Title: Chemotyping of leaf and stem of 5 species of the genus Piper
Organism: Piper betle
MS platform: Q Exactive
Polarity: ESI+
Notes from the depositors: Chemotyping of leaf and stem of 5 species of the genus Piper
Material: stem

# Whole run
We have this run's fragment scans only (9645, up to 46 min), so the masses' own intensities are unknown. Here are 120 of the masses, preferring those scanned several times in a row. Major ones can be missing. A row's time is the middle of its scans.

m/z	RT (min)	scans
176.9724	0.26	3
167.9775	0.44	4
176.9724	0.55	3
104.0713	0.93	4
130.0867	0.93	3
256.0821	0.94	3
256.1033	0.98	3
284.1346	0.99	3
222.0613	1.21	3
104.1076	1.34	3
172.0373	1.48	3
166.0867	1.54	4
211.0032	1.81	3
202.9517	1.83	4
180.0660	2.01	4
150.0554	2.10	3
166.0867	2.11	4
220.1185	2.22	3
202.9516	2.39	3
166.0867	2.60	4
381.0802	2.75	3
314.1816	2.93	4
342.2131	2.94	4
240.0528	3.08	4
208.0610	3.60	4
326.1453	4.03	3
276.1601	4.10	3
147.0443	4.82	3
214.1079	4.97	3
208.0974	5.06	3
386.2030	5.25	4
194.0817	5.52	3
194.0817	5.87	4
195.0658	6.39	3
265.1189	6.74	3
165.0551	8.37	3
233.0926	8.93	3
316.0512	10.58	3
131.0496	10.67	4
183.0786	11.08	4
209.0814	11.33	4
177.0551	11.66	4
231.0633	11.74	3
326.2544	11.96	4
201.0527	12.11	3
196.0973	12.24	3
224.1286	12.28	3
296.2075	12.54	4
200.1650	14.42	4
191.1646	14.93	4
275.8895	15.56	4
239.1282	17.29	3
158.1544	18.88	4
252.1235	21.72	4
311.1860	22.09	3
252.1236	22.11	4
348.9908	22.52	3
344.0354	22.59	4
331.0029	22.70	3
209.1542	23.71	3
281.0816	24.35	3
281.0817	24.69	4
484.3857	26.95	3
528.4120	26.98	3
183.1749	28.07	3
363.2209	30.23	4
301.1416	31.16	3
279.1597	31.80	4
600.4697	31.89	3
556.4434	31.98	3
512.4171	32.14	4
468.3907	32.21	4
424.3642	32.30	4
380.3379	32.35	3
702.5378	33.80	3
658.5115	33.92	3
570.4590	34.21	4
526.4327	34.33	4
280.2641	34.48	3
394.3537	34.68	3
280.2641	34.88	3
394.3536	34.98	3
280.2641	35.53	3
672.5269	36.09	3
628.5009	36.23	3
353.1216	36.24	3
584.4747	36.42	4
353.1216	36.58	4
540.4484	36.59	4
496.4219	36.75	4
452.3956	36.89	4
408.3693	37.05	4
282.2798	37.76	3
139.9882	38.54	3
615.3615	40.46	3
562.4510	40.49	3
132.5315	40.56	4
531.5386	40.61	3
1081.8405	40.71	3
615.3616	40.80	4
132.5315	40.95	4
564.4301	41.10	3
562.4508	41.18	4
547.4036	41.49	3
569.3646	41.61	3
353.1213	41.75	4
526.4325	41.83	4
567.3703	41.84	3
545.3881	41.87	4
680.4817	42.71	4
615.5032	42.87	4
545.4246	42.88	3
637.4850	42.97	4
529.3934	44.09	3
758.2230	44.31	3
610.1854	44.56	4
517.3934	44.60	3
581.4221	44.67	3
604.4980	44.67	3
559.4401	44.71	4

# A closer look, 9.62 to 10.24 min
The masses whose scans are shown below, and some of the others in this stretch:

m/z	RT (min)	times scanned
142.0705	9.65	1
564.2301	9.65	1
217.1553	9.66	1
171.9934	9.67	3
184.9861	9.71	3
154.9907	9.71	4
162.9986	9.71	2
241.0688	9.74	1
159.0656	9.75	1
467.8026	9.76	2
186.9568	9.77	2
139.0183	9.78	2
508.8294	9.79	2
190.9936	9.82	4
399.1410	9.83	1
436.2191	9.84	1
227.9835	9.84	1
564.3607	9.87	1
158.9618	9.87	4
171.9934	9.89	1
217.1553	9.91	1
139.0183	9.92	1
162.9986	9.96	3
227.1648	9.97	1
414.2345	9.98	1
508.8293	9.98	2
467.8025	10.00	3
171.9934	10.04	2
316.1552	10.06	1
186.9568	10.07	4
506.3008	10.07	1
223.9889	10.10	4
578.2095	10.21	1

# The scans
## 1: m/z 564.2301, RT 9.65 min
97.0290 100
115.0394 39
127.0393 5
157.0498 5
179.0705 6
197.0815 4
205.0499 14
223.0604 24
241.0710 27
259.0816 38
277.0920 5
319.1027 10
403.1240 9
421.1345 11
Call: Likely formula C24H34O14 ([M+NH4]+, ion C24H38NO14+). Estimated probability 0.99.
Assigned peaks: 421.1345: C17H25O12+; 403.1240: C17H23O11+; 319.1027: C13H19O9+; 277.0920: C11H17O8+; 259.0816: C11H15O7+; 241.0710: C11H13O6+; 223.0604: C11H11O5+; 205.0499: C11H9O4+; 197.0815: C10H13O4+; 179.0705: C10H11O3+; 157.0498: C7H9O4+; 127.0393: C6H7O3+; 115.0394: C5H7O3+; 97.0290: C5H5O2+

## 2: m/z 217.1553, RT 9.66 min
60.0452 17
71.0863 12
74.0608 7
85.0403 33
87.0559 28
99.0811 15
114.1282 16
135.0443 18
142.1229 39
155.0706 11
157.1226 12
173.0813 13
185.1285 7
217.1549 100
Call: Likely formula C10H20N2O3 ([M+H]+, ion C10H21N2O3+). Estimated probability 0.87.
Assigned peaks: 217.1549: C10H21N2O3+ precursor; 185.1285: C9H17N2O2+ (CH4O lost); 157.1226: C9H17O2+ (CH4N2O lost); 142.1229: C8H16NO+ (C2H5NO2 lost); 114.1282: C7H16N+; 99.0811: C6H11O+; 87.0559: C3H7N2O+; 85.0403: C3H5N2O+; 74.0608: C3H8NO+; 71.0863: C5H11+; 60.0452: C2H6NO+

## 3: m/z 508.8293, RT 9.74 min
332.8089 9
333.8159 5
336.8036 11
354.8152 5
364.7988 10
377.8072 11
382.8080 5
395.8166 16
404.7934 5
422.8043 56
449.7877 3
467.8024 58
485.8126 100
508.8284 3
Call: Reads as inorganic or metal-containing ion. Estimated probability 0.80.

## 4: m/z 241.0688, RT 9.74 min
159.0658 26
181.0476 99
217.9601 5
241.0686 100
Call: triacetin, CC(=O)OCC(COC(C)=O)OC(C)=O; C9H14O6, [M+Na]+. No standard was run. Estimated probability 0.91. Class: Glycerolipids.
Chance of each structure for C9H14O6 [M+Na]+: 0.91 triacetin, CC(=O)OCC(COC(C)=O)OC(C)=O; 0.09 not listed
Assigned peaks: 241.0686: C9H14NaO6+ precursor; 181.0476: C7H10NaO4+ (C2H4O2 lost); 159.0658: C7H11O4+ (C2H3NaO2 lost)

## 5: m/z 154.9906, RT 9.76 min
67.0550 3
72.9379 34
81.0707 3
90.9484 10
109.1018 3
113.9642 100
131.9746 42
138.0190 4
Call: Reads as inorganic or metal-containing ion. Estimated probability 0.80.

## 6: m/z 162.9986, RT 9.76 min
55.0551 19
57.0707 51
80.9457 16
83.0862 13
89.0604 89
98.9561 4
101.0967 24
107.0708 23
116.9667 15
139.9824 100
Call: Reads as inorganic or metal-containing ion. Estimated probability 0.80.

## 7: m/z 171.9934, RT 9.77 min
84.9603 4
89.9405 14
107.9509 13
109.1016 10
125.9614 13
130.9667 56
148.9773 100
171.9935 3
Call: Reads as inorganic or metal-containing ion. Estimated probability 0.80.

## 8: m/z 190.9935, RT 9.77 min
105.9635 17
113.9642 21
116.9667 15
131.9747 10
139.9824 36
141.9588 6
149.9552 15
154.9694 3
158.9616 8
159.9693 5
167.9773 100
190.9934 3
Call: Reads as inorganic or metal-containing ion. Estimated probability 0.80.

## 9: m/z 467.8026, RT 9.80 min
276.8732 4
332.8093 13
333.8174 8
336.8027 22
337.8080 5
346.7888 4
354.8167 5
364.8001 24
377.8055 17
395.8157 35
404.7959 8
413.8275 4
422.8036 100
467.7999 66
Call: Reads as inorganic or metal-containing ion. Estimated probability 0.80.

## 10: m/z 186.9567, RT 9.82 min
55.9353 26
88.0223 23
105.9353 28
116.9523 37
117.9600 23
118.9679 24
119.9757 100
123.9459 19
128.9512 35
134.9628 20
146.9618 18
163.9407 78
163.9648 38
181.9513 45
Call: Reads as inorganic or metal-containing ion. Estimated probability 0.80.

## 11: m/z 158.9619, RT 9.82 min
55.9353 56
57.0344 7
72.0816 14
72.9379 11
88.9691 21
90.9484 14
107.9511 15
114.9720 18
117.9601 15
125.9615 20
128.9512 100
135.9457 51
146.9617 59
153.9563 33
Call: Reads as salt cluster ion. Estimated probability 0.80.

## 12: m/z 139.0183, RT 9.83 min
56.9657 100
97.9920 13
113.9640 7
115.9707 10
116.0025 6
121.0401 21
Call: Reads as calcium adduct ion (CaC4H7N2O+). Estimated probability 0.92.

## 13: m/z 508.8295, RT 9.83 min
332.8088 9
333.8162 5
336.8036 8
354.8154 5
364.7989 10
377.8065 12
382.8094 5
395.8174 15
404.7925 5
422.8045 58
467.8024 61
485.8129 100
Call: Reads as inorganic or metal-containing ion. Estimated probability 0.80.

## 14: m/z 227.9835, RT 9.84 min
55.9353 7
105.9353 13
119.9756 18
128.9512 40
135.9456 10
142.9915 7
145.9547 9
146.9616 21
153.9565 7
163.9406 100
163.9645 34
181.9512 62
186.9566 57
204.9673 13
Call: Reads as inorganic or metal-containing ion. Estimated probability 0.80.

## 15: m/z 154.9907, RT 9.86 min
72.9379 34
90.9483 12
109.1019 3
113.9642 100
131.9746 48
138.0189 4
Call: Reads as inorganic or metal-containing ion. Estimated probability 0.80.

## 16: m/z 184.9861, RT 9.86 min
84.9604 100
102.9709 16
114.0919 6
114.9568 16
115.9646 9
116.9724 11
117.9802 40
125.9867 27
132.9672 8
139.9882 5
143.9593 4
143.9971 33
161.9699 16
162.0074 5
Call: Reads as inorganic or metal-containing ion. Estimated probability 0.80.

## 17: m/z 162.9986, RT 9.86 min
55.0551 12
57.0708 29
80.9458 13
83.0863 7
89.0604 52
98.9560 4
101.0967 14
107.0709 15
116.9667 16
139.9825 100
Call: Reads as inorganic or metal-containing ion. Estimated probability 0.80.

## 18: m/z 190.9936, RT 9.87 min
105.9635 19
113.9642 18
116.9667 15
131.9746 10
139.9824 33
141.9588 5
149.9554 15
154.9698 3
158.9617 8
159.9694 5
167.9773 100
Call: Reads as inorganic or metal-containing ion. Estimated probability 0.80.

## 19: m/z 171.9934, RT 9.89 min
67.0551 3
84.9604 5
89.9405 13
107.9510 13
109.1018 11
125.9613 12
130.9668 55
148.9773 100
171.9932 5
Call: Reads as inorganic or metal-containing ion. Estimated probability 0.80.

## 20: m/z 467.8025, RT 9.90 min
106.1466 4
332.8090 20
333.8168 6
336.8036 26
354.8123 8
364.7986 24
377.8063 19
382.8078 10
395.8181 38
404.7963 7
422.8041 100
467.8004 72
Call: Reads as inorganic or metal-containing ion. Estimated probability 0.80.

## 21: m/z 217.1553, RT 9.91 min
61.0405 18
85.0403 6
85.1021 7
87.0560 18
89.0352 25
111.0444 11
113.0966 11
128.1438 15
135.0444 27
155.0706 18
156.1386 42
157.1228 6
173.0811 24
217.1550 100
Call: Ion formula probably C10H21N2O3+. This spectrum alone may not be enough to confirm it. Estimated probability 0.84.
Assigned peaks: 217.1550: C10H21N2O3+ precursor; 157.1228: C9H17O2+ (CH4N2O lost); 156.1386: C9H18NO+ (CH3NO2 lost); 128.1438: C8H18N+ (C2H3NO3 lost); 113.0966: C7H13O+; 111.0444: C6H7O2+; 89.0352: C2H5N2O2+; 87.0560: C3H7N2O+; 85.1021: C6H13+; 85.0403: C3H5N2O+

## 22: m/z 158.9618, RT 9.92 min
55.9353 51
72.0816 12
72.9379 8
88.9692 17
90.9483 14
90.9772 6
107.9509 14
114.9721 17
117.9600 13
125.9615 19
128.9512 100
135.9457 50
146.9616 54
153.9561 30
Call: Reads as salt cluster ion. Estimated probability 0.80.

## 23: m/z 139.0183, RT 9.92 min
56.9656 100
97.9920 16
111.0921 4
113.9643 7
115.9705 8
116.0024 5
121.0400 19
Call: Reads as calcium adduct ion (CaC4H7N2O+). Estimated probability 0.92.

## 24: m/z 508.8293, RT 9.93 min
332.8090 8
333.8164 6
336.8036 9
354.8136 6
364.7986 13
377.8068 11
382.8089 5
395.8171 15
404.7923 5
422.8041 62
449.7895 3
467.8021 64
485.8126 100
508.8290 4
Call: Reads as inorganic or metal-containing ion. Estimated probability 0.80.

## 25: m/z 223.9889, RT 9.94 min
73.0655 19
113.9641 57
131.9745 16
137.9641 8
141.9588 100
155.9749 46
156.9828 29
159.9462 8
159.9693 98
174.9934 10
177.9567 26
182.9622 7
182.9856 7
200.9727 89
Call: Reads as inorganic or metal-containing ion. Estimated probability 0.80.

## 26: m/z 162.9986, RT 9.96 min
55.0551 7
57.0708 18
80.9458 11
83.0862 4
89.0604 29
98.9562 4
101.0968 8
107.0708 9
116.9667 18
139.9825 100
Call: Reads as inorganic or metal-containing ion. Estimated probability 0.80.

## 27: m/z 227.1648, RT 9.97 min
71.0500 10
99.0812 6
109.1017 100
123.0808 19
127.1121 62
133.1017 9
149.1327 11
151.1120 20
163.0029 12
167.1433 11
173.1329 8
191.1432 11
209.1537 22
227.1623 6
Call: Ion formula C13H23O3+; adduct and structure open. Estimated probability 1.00.
Assigned peaks: 227.1623: C13H23O3+ precursor; 209.1537: C13H21O2+ (H2O lost); 191.1432: C13H19O+ (2 H2O lost); 173.1329: C13H17+ (3 H2O lost); 167.1433: C11H19O+ (C2H4O2 lost); 151.1120: C10H15O+ (C3H8O2 lost); 149.1327: C11H17+ (C2H6O3 lost); 133.1017: C10H13+; 127.1121: C8H15O+; 123.0808: C8H11O+; 109.1017: C8H13+; 99.0812: C6H11O+; 71.0500: C4H7O+

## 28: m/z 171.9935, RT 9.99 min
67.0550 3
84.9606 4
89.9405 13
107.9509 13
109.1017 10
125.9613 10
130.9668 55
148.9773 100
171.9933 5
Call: Reads as inorganic or metal-containing ion. Estimated probability 0.80.

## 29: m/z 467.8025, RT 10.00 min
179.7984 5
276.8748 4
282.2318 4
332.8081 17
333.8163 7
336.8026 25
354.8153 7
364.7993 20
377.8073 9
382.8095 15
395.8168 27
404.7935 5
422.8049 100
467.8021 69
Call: Reads as inorganic or metal-containing ion. Estimated probability 0.80.

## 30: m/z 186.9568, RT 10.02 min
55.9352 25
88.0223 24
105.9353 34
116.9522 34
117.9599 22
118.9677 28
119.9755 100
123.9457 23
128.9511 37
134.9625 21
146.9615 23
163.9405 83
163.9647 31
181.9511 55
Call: Reads as inorganic or metal-containing ion. Estimated probability 0.80.

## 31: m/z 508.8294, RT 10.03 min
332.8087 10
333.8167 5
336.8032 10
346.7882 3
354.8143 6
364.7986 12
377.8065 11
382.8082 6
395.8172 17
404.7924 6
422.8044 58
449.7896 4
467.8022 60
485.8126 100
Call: Reads as inorganic or metal-containing ion. Estimated probability 0.80.

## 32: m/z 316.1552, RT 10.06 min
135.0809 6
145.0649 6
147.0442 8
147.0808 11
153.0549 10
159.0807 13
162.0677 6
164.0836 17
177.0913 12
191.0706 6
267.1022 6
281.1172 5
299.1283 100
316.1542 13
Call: Ion formula C18H22NO4+; adduct and structure open. Estimated probability 0.98.
Assigned peaks: 316.1542: C18H22NO4+ precursor; 299.1283: C18H19O4+ (NH3 lost); 281.1172: C18H17O3+ (H2O + NH3 lost); 267.1022: C17H15O3+; 191.0706: C11H11O3+; 177.0913: C11H13O2+; 164.0836: C10H12O2+•; 159.0807: C11H11O+; 153.0549: C8H9O3+; 147.0808: C10H11O+; 147.0442: C9H7O2+; 145.0649: C10H9O+; 135.0809: C9H11O+

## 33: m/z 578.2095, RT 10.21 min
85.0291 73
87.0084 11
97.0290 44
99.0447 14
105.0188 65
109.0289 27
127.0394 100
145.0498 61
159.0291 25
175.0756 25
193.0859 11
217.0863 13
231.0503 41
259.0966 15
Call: Likely formula C24H32O15 ([M+NH4]+, ion C24H36NO15+). Estimated probability 0.99.
Assigned peaks: 259.0966: C15H15O4+; 231.0503: C9H11O7+; 217.0863: C13H13O3+; 193.0859: C11H13O3+; 175.0756: C11H11O2+; 159.0291: C6H7O5+; 145.0498: C6H9O4+; 127.0394: C6H7O3+; 109.0289: C6H5O2+; 105.0188: C3H5O4+; 99.0447: C5H7O2+; 97.0290: C5H5O2+; 87.0084: C3H3O3+; 85.0291: C4H5O2+

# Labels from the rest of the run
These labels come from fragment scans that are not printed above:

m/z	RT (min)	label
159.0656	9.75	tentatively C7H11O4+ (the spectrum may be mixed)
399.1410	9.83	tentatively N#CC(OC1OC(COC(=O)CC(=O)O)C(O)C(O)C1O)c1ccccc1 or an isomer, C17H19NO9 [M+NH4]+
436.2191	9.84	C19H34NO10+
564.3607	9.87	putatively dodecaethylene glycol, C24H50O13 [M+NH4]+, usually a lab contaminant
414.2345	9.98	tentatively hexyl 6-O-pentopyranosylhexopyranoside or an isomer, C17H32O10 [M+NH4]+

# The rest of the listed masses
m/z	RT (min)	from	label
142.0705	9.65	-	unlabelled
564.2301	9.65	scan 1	probably C24H34O14 [M+NH4]+
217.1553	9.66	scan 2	probably C10H20N2O3 [M+H]+
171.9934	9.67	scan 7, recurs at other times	probably an inorganic or metal-containing ion (perhaps background, or a peak's tail)
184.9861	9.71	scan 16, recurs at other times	probably an inorganic or metal-containing ion (perhaps background, or a peak's tail)
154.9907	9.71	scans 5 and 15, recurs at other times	probably an inorganic or metal-containing ion (perhaps background, or a peak's tail)
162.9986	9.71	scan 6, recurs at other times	probably an inorganic or metal-containing ion (perhaps background, or a peak's tail)
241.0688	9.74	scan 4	triacetin, C9H14O6 [M+Na]+
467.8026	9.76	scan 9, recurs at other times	probably an inorganic or metal-containing ion (perhaps background, or a peak's tail)
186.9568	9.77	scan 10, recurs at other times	probably an inorganic or metal-containing ion (perhaps background, or a peak's tail)
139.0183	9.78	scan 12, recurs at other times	probably a calcium adduct ion (perhaps background, or a peak's tail)
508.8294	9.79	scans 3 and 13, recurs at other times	probably an inorganic or metal-containing ion (perhaps background, or a peak's tail)
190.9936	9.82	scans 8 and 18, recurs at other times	probably an inorganic or metal-containing ion (perhaps background, or a peak's tail)
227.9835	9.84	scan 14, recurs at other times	probably an inorganic or metal-containing ion (perhaps background, or a peak's tail)
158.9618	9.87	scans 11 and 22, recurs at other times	probably a salt cluster ion (perhaps background, or a peak's tail)
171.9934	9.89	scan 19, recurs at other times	probably an inorganic or metal-containing ion (perhaps background, or a peak's tail)
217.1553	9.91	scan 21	tentatively C10H21N2O3+
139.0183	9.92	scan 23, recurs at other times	probably a calcium adduct ion (perhaps background, or a peak's tail)
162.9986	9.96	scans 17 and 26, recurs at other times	probably an inorganic or metal-containing ion (perhaps background, or a peak's tail)
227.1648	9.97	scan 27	C13H23O3+
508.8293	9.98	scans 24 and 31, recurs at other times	probably an inorganic or metal-containing ion (perhaps background, or a peak's tail)
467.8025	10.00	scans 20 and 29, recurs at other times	probably an inorganic or metal-containing ion (perhaps background, or a peak's tail)
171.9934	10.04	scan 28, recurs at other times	probably an inorganic or metal-containing ion (perhaps background, or a peak's tail)
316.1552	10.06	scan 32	C18H22NO4+
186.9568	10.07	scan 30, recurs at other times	probably an inorganic or metal-containing ion (perhaps background, or a peak's tail)
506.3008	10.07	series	likely an ethoxylated polymer, one of a series 44.026 Da apart in neutral mass
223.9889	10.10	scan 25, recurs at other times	probably an inorganic or metal-containing ion (perhaps background, or a peak's tail)
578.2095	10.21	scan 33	probably C24H32O15 [M+NH4]+